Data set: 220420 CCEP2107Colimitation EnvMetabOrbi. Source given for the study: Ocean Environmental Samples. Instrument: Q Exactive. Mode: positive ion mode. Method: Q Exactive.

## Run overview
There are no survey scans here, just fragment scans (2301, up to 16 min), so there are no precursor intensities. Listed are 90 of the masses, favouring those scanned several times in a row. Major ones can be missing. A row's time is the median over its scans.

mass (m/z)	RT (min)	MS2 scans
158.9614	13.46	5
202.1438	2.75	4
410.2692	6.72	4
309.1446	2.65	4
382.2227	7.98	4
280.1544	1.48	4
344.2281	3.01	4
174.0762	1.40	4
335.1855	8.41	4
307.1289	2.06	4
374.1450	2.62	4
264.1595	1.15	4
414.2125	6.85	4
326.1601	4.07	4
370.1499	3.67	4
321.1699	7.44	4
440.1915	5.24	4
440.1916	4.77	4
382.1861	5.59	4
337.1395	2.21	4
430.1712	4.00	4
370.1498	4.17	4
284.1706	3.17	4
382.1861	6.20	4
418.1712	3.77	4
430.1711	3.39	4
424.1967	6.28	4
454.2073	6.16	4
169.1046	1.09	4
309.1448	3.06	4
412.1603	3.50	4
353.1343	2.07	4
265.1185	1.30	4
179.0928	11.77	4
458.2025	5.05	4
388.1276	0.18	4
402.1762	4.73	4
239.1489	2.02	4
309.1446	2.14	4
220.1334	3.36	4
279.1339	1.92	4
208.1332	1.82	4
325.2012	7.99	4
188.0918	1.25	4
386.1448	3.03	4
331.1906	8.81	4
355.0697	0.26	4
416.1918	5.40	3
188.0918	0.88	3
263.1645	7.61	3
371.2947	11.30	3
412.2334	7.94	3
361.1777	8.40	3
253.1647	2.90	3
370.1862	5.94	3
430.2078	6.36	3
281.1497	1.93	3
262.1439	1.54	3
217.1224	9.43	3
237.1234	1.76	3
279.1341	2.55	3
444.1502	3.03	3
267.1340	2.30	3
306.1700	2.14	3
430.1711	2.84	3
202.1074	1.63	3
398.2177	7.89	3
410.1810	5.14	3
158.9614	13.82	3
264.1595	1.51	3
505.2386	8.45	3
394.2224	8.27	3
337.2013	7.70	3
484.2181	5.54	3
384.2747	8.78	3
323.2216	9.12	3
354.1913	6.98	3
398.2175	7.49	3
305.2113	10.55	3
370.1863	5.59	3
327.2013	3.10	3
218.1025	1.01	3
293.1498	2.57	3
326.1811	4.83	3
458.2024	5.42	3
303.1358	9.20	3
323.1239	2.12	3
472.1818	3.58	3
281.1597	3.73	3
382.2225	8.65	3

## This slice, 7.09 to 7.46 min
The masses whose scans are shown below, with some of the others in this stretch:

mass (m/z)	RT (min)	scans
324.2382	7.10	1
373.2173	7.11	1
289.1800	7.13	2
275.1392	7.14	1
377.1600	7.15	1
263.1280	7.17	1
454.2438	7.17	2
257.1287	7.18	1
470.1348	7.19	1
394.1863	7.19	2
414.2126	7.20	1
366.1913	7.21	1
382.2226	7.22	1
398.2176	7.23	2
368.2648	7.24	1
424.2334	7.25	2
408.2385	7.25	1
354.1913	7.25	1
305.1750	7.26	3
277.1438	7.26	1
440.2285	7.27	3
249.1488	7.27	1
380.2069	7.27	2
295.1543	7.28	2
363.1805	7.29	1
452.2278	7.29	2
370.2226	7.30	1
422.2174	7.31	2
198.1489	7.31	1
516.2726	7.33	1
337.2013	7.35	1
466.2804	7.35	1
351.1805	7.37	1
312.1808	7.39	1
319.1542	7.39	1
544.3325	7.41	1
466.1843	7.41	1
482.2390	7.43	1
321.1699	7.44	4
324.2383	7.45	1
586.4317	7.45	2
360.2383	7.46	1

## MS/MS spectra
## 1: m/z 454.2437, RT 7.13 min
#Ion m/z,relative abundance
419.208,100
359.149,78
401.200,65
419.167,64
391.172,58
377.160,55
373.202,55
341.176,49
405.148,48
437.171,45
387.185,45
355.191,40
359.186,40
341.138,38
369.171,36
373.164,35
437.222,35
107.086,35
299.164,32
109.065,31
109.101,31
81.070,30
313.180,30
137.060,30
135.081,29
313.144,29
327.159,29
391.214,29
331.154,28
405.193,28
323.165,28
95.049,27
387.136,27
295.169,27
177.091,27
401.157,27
C23H36NO8+; most likely C23H32O8 as [M+NH4]+. No structure assigned. Estimated probability 0.98.
Peak formulas, by exact mass: 81.070: C6H9+; 95.049: C6H7O+; 107.086: C8H11+; 109.065: C7H9O+; 109.101: C8H13+; 135.081: C9H11O+; 137.060: C8H9O2+; 177.091: C11H13O2+; 295.169: C20H23O2+; 313.180: C20H25O3+; 323.165: C21H23O3+; 327.159: C20H23O4+; 341.138: C20H21O5+; 341.176: C21H25O4+; 355.191: C22H27O4+; 359.149: C20H23O6+; 359.186: C21H27O5+; 369.171: C22H25O5+; 373.164: C21H25O6+; 373.202: C22H29O5+; 377.160: C20H25O7+; 419.208: C23H31O7+

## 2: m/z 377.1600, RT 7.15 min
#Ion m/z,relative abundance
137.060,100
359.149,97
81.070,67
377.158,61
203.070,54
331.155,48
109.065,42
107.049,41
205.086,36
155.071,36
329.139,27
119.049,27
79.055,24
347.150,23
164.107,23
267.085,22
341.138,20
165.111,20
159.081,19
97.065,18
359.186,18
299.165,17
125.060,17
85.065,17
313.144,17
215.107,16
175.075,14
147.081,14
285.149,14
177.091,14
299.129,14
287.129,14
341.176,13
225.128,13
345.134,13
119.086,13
Ion formula C20H25O7+; adduct and structure open. Estimated probability 1.00.
Peak formulas, by exact mass: 79.055: C6H7+; 81.070: C6H9+; 85.065: C5H9O+; 97.065: C6H9O+; 107.049: C7H7O+; 109.065: C7H9O+; 119.049: C8H7O+; 119.086: C9H11+; 125.060: C7H9O2+; 137.060: C8H9O2+; 147.081: C10H11O+; 155.071: C8H11O3+; 159.081: C11H11O+; 175.075: C11H11O2+; 177.091: C11H13O2+; 203.070: C12H11O3+; 205.086: C12H13O3+; 215.107: C14H15O2+; 225.128: C16H17O+; 285.149: C18H21O3+; 299.129: C18H19O4+; 299.165: C19H23O3+; 313.144: C19H21O4+; 329.139: C19H21O5+; 331.155: C19H23O5+; 341.138: C20H21O5+; 345.134: C19H21O6+; 347.150: C19H23O6+; 359.149: C20H23O6+; 377.158: C20H25O7+ precursor

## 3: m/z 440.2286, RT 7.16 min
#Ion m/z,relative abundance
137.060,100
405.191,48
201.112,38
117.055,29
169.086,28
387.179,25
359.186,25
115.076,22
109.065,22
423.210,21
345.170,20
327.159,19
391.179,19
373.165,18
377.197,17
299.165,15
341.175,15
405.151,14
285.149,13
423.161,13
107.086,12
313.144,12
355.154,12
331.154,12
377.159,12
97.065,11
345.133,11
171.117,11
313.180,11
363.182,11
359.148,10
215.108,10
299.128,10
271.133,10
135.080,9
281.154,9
C22H34NO8+; most likely C22H30O8 as [M+NH4]+. No structure assigned. Estimated probability 0.89.
Peak formulas, by exact mass: 97.065: C6H9O+; 107.086: C8H11+; 109.065: C7H9O+; 115.076: C6H11O2+; 117.055: C5H9O3+; 135.080: C9H11O+; 137.060: C8H9O2+; 169.086: C9H13O3+; 171.117: C13H15+; 201.112: C10H17O4+; 281.154: C19H21O2+; 299.165: C19H23O3+; 313.144: C19H21O4+; 313.180: C20H25O3+; 327.159: C20H23O4+; 331.154: C19H23O5+; 341.175: C21H25O4+; 345.133: C19H21O6+; 345.170: C20H25O5+; 355.154: C21H23O5+; 359.186: C21H27O5+; 373.165: C21H25O6+; 377.197: C21H29O6+; 387.179: C22H27O6+; 405.191: C22H29O7+

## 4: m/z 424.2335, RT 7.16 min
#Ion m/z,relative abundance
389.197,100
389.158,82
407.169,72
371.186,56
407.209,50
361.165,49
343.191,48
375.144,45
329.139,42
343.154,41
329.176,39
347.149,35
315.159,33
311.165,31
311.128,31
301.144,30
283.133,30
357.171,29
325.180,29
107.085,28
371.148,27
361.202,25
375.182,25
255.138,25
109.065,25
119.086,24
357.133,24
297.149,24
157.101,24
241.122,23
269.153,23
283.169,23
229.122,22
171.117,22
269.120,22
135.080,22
C22H34NO7+; most likely C22H30O7 as [M+NH4]+. No structure assigned. Estimated probability 0.89.
Peak formulas, by exact mass: 107.085: C8H11+; 109.065: C7H9O+; 119.086: C9H11+; 135.080: C9H11O+; 157.101: C12H13+; 171.117: C13H15+; 229.122: C15H17O2+; 283.169: C19H23O2+; 297.149: C19H21O3+; 311.128: C19H19O4+; 311.165: C20H23O3+; 315.159: C19H23O4+; 325.180: C21H25O3+; 329.139: C19H21O5+; 329.176: C20H25O4+; 343.154: C20H23O5+; 343.191: C21H27O4+; 347.149: C19H23O6+; 361.165: C20H25O6+; 371.186: C22H27O5+; 389.197: C22H29O6+

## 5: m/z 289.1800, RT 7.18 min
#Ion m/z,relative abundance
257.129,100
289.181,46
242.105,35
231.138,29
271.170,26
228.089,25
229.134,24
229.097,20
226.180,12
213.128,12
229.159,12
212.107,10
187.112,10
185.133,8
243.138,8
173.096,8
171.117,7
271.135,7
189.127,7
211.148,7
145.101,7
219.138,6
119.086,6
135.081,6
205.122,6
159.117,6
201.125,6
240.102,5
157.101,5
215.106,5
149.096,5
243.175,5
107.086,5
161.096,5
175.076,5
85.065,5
Ion formula C18H25O3+; adduct and structure open. Some main peaks are unassigned, so the spectrum may be mixed.

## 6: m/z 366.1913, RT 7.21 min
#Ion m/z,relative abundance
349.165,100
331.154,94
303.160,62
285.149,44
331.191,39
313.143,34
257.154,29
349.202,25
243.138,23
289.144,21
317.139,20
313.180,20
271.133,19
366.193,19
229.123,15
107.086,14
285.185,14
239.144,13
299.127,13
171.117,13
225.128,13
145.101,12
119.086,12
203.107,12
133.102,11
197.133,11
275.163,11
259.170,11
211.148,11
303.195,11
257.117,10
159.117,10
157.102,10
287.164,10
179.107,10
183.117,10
C19H28NO6+; most likely C19H24O6 as [M+NH4]+. No structure assigned. Estimated probability 0.98.
Peak formulas, by exact mass: 107.086: C8H11+; 119.086: C9H11+; 133.102: C10H13+; 145.101: C11H13+; 157.102: C12H13+; 159.117: C12H15+; 171.117: C13H15+; 179.107: C11H15O2+; 183.117: C14H15+; 197.133: C15H17+; 203.107: C13H15O2+; 211.148: C16H19+; 225.128: C16H17O+; 229.123: C15H17O2+; 239.144: C17H19O+; 243.138: C16H19O2+; 257.117: C16H17O3+; 257.154: C17H21O2+; 259.170: C17H23O2+; 271.133: C17H19O3+; 285.149: C18H21O3+; 287.164: C18H23O3+; 289.144: C17H21O4+; 299.127: C18H19O4+; 303.160: C18H23O4+; 313.143: C19H21O4+; 317.139: C18H21O5+; 331.154: C19H23O5+; 349.165: C19H25O6+; 366.193: C19H28NO6+ precursor

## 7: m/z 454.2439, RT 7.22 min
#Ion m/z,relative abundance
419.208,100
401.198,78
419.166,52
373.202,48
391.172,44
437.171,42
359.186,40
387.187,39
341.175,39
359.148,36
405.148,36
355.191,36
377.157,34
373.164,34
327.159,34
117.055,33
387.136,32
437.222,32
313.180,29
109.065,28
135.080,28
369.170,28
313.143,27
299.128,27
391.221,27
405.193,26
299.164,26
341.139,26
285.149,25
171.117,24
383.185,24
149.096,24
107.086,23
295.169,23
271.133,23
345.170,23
Ion formula C23H36NO8+; adduct and structure open. Estimated probability 1.00.
Peak formulas, by exact mass: 107.086: C8H11+; 109.065: C7H9O+; 117.055: C5H9O3+; 135.080: C9H11O+; 149.096: C10H13O+; 171.117: C13H15+; 295.169: C20H23O2+; 313.180: C20H25O3+; 327.159: C20H23O4+; 341.139: C20H21O5+; 341.175: C21H25O4+; 345.170: C20H25O5+; 355.191: C22H27O4+; 359.148: C20H23O6+; 359.186: C21H27O5+; 369.170: C22H25O5+; 373.164: C21H25O6+; 373.202: C22H29O5+; 383.185: C23H27O5+; 419.208: C23H31O7+

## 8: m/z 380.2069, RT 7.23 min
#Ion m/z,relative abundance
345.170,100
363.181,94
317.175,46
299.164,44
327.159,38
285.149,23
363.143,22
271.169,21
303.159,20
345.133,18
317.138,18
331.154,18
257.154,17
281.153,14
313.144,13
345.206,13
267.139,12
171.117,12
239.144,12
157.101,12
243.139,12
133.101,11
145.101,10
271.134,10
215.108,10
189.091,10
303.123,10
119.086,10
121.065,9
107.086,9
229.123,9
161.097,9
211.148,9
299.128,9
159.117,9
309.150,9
C20H30NO6+; most likely C20H26O6 as [M+NH4]+. No structure assigned. Estimated probability 0.98.
Peak formulas, by exact mass: 107.086: C8H11+; 119.086: C9H11+; 121.065: C8H9O+; 133.101: C10H13+; 145.101: C11H13+; 157.101: C12H13+; 159.117: C12H15+; 161.097: C11H13O+; 171.117: C13H15+; 189.091: C12H13O2+; 211.148: C16H19+; 215.108: C14H15O2+; 229.123: C15H17O2+; 239.144: C17H19O+; 243.139: C16H19O2+; 257.154: C17H21O2+; 267.139: C18H19O2+; 271.134: C17H19O3+; 271.169: C18H23O2+; 281.153: C19H21O2+; 285.149: C18H21O3+; 299.128: C18H19O4+; 299.164: C19H23O3+; 303.123: C17H19O5+; 303.159: C18H23O4+; 309.150: C20H21O3+; 313.144: C19H21O4+; 317.138: C18H21O5+; 317.175: C19H25O4+; 327.159: C20H23O4+; 331.154: C19H23O5+; 345.170: C20H25O5+; 363.181: C20H27O6+

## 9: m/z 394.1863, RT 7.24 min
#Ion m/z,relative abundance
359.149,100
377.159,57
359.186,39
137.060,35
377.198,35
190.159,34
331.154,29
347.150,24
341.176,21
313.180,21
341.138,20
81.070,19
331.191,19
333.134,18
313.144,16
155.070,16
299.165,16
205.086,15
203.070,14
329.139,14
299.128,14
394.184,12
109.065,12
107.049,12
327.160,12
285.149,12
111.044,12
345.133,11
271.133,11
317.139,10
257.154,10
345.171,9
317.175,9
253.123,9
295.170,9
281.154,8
Ion formula C20H28NO7+; adduct and structure open. Estimated probability 0.99.
Peak formulas, by exact mass: 81.070: C6H9+; 107.049: C7H7O+; 109.065: C7H9O+; 111.044: C6H7O2+; 137.060: C8H9O2+; 155.070: C8H11O3+; 190.159: C13H20N+; 203.070: C12H11O3+; 205.086: C12H13O3+; 253.123: C17H17O2+; 257.154: C17H21O2+; 271.133: C17H19O3+; 281.154: C19H21O2+; 285.149: C18H21O3+; 299.128: C18H19O4+; 299.165: C19H23O3+; 313.144: C19H21O4+; 317.139: C18H21O5+; 317.175: C19H25O4+; 329.139: C19H21O5+; 331.154: C19H23O5+; 333.134: C18H21O6+; 341.138: C20H21O5+; 345.133: C19H21O6+; 347.150: C19H23O6+; 359.149: C20H23O6+; 377.159: C20H25O7+; 394.184: C20H28NO7+ precursor

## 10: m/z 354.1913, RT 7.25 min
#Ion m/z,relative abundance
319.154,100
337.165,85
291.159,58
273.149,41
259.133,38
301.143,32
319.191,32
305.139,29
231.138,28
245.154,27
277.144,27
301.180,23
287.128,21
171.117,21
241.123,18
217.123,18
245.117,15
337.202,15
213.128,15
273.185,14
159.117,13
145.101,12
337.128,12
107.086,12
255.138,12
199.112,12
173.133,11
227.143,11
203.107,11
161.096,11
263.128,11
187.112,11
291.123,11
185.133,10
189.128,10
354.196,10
C18H28NO6+; most likely C18H24O6 as [M+NH4]+. No structure assigned. Estimated probability 0.97.
Peak formulas, by exact mass: 107.086: C8H11+; 145.101: C11H13+; 159.117: C12H15+; 161.096: C11H13O+; 171.117: C13H15+; 173.133: C13H17+; 185.133: C14H17+; 187.112: C13H15O+; 189.128: C13H17O+; 203.107: C13H15O2+; 213.128: C15H17O+; 217.123: C14H17O2+; 227.143: C16H19O+; 231.138: C15H19O2+; 241.123: C16H17O2+; 245.117: C15H17O3+; 245.154: C16H21O2+; 255.138: C17H19O2+; 259.133: C16H19O3+; 263.128: C15H19O4+; 273.149: C17H21O3+; 277.144: C16H21O4+; 287.128: C17H19O4+; 291.123: C16H19O5+; 291.159: C17H23O4+; 301.143: C18H21O4+; 305.139: C17H21O5+; 319.154: C18H23O5+; 337.165: C18H25O6+

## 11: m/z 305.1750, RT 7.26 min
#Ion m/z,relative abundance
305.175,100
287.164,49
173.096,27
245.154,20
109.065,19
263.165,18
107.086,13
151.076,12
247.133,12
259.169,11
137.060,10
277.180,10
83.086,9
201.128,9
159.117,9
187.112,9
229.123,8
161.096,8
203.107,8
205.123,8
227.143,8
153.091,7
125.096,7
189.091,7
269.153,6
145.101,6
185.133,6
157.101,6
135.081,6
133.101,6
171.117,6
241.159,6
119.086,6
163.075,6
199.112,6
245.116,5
Ion formula C18H25O4+; adduct and structure open. Estimated probability 1.00.
Peak formulas, by exact mass: 83.086: C6H11+; 107.086: C8H11+; 109.065: C7H9O+; 119.086: C9H11+; 125.096: C8H13O+; 133.101: C10H13+; 135.081: C9H11O+; 137.060: C8H9O2+; 145.101: C11H13+; 151.076: C9H11O2+; 153.091: C9H13O2+; 157.101: C12H13+; 159.117: C12H15+; 161.096: C11H13O+; 163.075: C10H11O2+; 171.117: C13H15+; 173.096: C12H13O+; 185.133: C14H17+; 187.112: C13H15O+; 189.091: C12H13O2+; 199.112: C14H15O+; 201.128: C14H17O+; 203.107: C13H15O2+; 205.123: C13H17O2+; 227.143: C16H19O+; 229.123: C15H17O2+; 241.159: C17H21O+; 245.154: C16H21O2+; 247.133: C15H19O3+; 259.169: C17H23O2+; 263.165: C16H23O3+; 269.153: C18H21O2+; 277.180: C17H25O3+; 287.164: C18H23O3+; 305.175: C18H25O4+ precursor

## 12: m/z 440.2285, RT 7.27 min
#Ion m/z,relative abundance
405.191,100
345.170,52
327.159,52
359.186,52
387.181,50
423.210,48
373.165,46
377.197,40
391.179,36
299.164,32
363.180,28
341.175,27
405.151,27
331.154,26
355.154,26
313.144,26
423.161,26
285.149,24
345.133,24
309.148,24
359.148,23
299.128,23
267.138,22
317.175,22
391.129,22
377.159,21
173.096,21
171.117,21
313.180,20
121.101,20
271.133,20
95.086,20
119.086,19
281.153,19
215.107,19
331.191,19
C22H34NO8+; most likely C22H30O8 as [M+NH4]+. No structure assigned. Estimated probability 0.98.
Peak formulas, by exact mass: 95.086: C7H11+; 119.086: C9H11+; 121.101: C9H13+; 171.117: C13H15+; 173.096: C12H13O+; 215.107: C14H15O2+; 281.153: C19H21O2+; 299.164: C19H23O3+; 309.148: C20H21O3+; 313.144: C19H21O4+; 313.180: C20H25O3+; 317.175: C19H25O4+; 327.159: C20H23O4+; 331.154: C19H23O5+; 331.191: C20H27O4+; 341.175: C21H25O4+; 345.133: C19H21O6+; 345.170: C20H25O5+; 355.154: C21H23O5+; 359.186: C21H27O5+; 363.180: C20H27O6+; 373.165: C21H25O6+; 377.197: C21H29O6+; 387.181: C22H27O6+; 405.191: C22H29O7+

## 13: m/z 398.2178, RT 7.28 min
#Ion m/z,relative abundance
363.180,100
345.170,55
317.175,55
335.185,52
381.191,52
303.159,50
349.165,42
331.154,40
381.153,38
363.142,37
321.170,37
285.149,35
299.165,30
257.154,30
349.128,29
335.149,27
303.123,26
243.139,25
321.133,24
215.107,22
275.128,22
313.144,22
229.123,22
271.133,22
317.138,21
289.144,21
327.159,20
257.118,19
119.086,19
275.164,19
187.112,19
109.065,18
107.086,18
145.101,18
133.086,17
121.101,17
C20H32NO7+; most likely C20H28O7 as [M+NH4]+. No structure assigned. Estimated probability 0.98.
Peak formulas, by exact mass: 107.086: C8H11+; 109.065: C7H9O+; 119.086: C9H11+; 121.101: C9H13+; 133.086: C6H13O3+; 145.101: C11H13+; 187.112: C13H15O+; 215.107: C14H15O2+; 257.154: C17H21O2+; 271.133: C17H19O3+; 275.164: C17H23O3+; 285.149: C18H21O3+; 289.144: C17H21O4+; 299.165: C19H23O3+; 303.123: C17H19O5+; 303.159: C18H23O4+; 313.144: C19H21O4+; 317.138: C18H21O5+; 317.175: C19H25O4+; 321.133: C17H21O6+; 321.170: C18H25O5+; 327.159: C20H23O4+; 331.154: C19H23O5+; 335.149: C18H23O6+; 335.185: C19H27O5+; 345.170: C20H25O5+; 349.165: C19H25O6+; 363.180: C20H27O6+; 381.191: C20H29O7+

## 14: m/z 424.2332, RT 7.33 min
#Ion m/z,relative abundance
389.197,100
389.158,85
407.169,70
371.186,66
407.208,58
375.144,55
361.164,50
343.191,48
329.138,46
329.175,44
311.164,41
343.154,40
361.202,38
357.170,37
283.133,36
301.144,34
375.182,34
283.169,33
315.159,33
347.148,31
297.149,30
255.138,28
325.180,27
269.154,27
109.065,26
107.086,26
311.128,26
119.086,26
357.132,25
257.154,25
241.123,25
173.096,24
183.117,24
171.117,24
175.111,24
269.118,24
C22H34NO7+; most likely C22H30O7 as [M+NH4]+. No structure assigned. Estimated probability 0.96.
Peak formulas, by exact mass: 107.086: C8H11+; 109.065: C7H9O+; 119.086: C9H11+; 171.117: C13H15+; 173.096: C12H13O+; 175.111: C12H15O+; 183.117: C14H15+; 257.154: C17H21O2+; 283.169: C19H23O2+; 297.149: C19H21O3+; 311.128: C19H19O4+; 311.164: C20H23O3+; 315.159: C19H23O4+; 325.180: C21H25O3+; 329.138: C19H21O5+; 329.175: C20H25O4+; 343.154: C20H23O5+; 343.191: C21H27O4+; 347.148: C19H23O6+; 357.170: C21H25O5+; 361.164: C20H25O6+; 361.202: C21H29O5+; 371.186: C22H27O5+; 389.197: C22H29O6+; 407.208: C22H31O7+

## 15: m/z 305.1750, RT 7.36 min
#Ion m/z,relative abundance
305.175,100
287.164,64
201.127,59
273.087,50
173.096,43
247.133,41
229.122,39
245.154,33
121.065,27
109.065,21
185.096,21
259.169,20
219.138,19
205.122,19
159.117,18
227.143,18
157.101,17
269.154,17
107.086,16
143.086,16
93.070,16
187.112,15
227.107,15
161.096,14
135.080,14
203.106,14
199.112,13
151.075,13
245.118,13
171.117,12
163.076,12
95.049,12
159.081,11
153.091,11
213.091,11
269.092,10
Ion formula C18H25O4+; adduct and structure open. Estimated probability 1.00.
Peak formulas, by exact mass: 93.070: C7H9+; 95.049: C6H7O+; 107.086: C8H11+; 109.065: C7H9O+; 121.065: C8H9O+; 135.080: C9H11O+; 143.086: C11H11+; 151.075: C9H11O2+; 153.091: C9H13O2+; 157.101: C12H13+; 159.081: C11H11O+; 159.117: C12H15+; 161.096: C11H13O+; 163.076: C10H11O2+; 171.117: C13H15+; 173.096: C12H13O+; 185.096: C13H13O+; 187.112: C13H15O+; 199.112: C14H15O+; 201.127: C14H17O+; 203.106: C13H15O2+; 205.122: C13H17O2+; 219.138: C14H19O2+; 227.107: C15H15O2+; 227.143: C16H19O+; 229.122: C15H17O2+; 245.118: C15H17O3+; 245.154: C16H21O2+; 247.133: C15H19O3+; 259.169: C17H23O2+; 269.154: C18H21O2+; 287.164: C18H23O3+; 305.175: C18H25O4+ precursor

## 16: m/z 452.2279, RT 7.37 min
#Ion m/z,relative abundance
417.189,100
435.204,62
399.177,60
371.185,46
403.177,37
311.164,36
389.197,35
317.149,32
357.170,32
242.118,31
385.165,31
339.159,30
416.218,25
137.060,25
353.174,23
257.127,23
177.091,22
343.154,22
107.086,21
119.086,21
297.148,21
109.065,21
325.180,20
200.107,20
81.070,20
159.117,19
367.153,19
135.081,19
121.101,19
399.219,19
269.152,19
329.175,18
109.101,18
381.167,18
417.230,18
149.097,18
Ion formula C23H34NO8+; adduct and structure open. Estimated probability 1.00.
Peak formulas, by exact mass: 81.070: C6H9+; 107.086: C8H11+; 109.065: C7H9O+; 109.101: C8H13+; 119.086: C9H11+; 121.101: C9H13+; 135.081: C9H11O+; 137.060: C8H9O2+; 149.097: C10H13O+; 159.117: C12H15+; 177.091: C11H13O2+; 200.107: C13H14NO+; 242.118: C15H16NO2+; 311.164: C20H23O3+; 325.180: C21H25O3+; 329.175: C20H25O4+; 339.159: C21H23O4+; 343.154: C20H23O5+; 353.174: C22H25O4+; 357.170: C21H25O5+; 367.153: C22H23O5+; 371.185: C22H27O5+; 385.165: C22H25O6+; 389.197: C22H29O6+

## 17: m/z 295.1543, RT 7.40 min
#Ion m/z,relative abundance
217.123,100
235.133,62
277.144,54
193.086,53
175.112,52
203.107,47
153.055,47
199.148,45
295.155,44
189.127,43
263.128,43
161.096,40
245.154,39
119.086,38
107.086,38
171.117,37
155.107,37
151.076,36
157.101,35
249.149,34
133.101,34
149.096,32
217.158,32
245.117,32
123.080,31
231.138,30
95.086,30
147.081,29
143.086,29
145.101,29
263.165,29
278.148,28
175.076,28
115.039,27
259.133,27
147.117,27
Ion formula C16H23O5+; adduct and structure open. Estimated probability 1.00.
Peak formulas, by exact mass: 95.086: C7H11+; 107.086: C8H11+; 115.039: C5H7O3+; 119.086: C9H11+; 123.080: C8H11O+; 133.101: C10H13+; 143.086: C11H11+; 145.101: C11H13+; 147.081: C10H11O+; 147.117: C11H15+; 149.096: C10H13O+; 151.076: C9H11O2+; 153.055: C8H9O3+; 155.107: C9H15O2+; 157.101: C12H13+; 161.096: C11H13O+; 171.117: C13H15+; 175.076: C11H11O2+; 175.112: C12H15O+; 189.127: C13H17O+; 193.086: C11H13O3+; 199.148: C15H19+; 203.107: C13H15O2+; 217.123: C14H17O2+; 217.158: C15H21O+; 231.138: C15H19O2+; 235.133: C14H19O3+; 245.117: C15H17O3+; 249.149: C15H21O3+; 259.133: C16H19O3+; 263.128: C15H19O4+; 277.144: C16H21O4+; 295.155: C16H23O5+ precursor

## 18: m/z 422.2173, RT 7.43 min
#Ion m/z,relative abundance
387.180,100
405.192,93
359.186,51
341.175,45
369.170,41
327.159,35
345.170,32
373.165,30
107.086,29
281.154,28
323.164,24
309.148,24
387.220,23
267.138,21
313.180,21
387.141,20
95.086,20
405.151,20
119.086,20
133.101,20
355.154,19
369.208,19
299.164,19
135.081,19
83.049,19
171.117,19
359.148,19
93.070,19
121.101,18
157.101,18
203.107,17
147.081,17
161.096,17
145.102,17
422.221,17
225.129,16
C22H32NO7+; most likely C22H28O7 as [M+NH4]+. No structure assigned. Estimated probability 0.94.
Peak formulas, by exact mass: 83.049: C5H7O+; 93.070: C7H9+; 95.086: C7H11+; 107.086: C8H11+; 119.086: C9H11+; 121.101: C9H13+; 133.101: C10H13+; 135.081: C9H11O+; 145.102: C11H13+; 147.081: C10H11O+; 157.101: C12H13+; 161.096: C11H13O+; 171.117: C13H15+; 203.107: C13H15O2+; 225.129: C16H17O+; 281.154: C19H21O2+; 299.164: C19H23O3+; 309.148: C20H21O3+; 313.180: C20H25O3+; 323.164: C21H23O3+; 327.159: C20H23O4+; 341.175: C21H25O4+; 345.170: C20H25O5+; 355.154: C21H23O5+; 359.186: C21H27O5+; 369.170: C22H25O5+; 373.165: C21H25O6+; 387.180: C22H27O6+; 405.192: C22H29O7+; 422.221: C22H32NO7+ precursor

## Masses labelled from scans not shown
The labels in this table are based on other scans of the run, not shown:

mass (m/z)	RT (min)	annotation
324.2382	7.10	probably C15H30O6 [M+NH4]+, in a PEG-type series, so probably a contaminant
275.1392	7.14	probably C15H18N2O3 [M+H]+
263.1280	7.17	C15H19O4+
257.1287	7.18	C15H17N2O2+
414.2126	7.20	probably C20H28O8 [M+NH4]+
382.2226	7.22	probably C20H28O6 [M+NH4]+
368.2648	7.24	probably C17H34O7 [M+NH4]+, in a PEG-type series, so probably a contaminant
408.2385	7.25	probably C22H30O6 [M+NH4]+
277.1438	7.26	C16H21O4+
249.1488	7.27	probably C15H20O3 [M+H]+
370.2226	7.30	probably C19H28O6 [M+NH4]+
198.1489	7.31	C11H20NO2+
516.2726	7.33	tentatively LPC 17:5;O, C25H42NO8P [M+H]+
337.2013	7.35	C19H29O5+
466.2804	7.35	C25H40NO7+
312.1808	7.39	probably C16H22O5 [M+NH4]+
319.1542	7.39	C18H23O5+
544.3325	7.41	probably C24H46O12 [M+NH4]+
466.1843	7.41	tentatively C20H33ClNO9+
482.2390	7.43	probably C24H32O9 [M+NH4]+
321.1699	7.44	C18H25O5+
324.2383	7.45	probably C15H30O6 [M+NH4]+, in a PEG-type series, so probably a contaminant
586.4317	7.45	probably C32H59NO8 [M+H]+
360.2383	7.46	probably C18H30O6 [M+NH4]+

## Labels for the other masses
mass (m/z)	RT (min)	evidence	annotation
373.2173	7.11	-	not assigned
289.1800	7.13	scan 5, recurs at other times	probably C18H25O3+ (the spectrum may be mixed) (perhaps background, or a peak's tail)
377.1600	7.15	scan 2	C20H25O7+
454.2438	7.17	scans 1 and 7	probably C23H32O8 [M+NH4]+
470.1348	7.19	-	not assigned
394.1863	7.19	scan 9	C20H28NO7+
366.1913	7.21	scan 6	probably C19H24O6 [M+NH4]+
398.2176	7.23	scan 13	probably C20H28O7 [M+NH4]+
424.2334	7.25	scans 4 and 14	probably C22H30O7 [M+NH4]+
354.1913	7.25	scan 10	probably C18H24O6 [M+NH4]+
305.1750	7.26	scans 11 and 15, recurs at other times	C18H25O4+ (perhaps background, or a peak's tail)
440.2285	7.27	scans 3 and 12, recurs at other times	probably C22H30O8 [M+NH4]+ (perhaps background, or a peak's tail)
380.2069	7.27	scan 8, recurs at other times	probably C20H26O6 [M+NH4]+ (perhaps background, or a peak's tail)
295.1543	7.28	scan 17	C16H23O5+
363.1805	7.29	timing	probably [M+H-H2O]+ of the molecule that gives 398.2176 (C20H28O7)
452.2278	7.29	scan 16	C23H34NO8+
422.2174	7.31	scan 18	probably C22H28O7 [M+NH4]+
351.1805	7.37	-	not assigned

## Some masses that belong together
- At 7.23 min, 2 masses probably come from one molecule, C20H28O7: 398.2176 [M+NH4]+ and 363.1805 [M+H-H2O]+.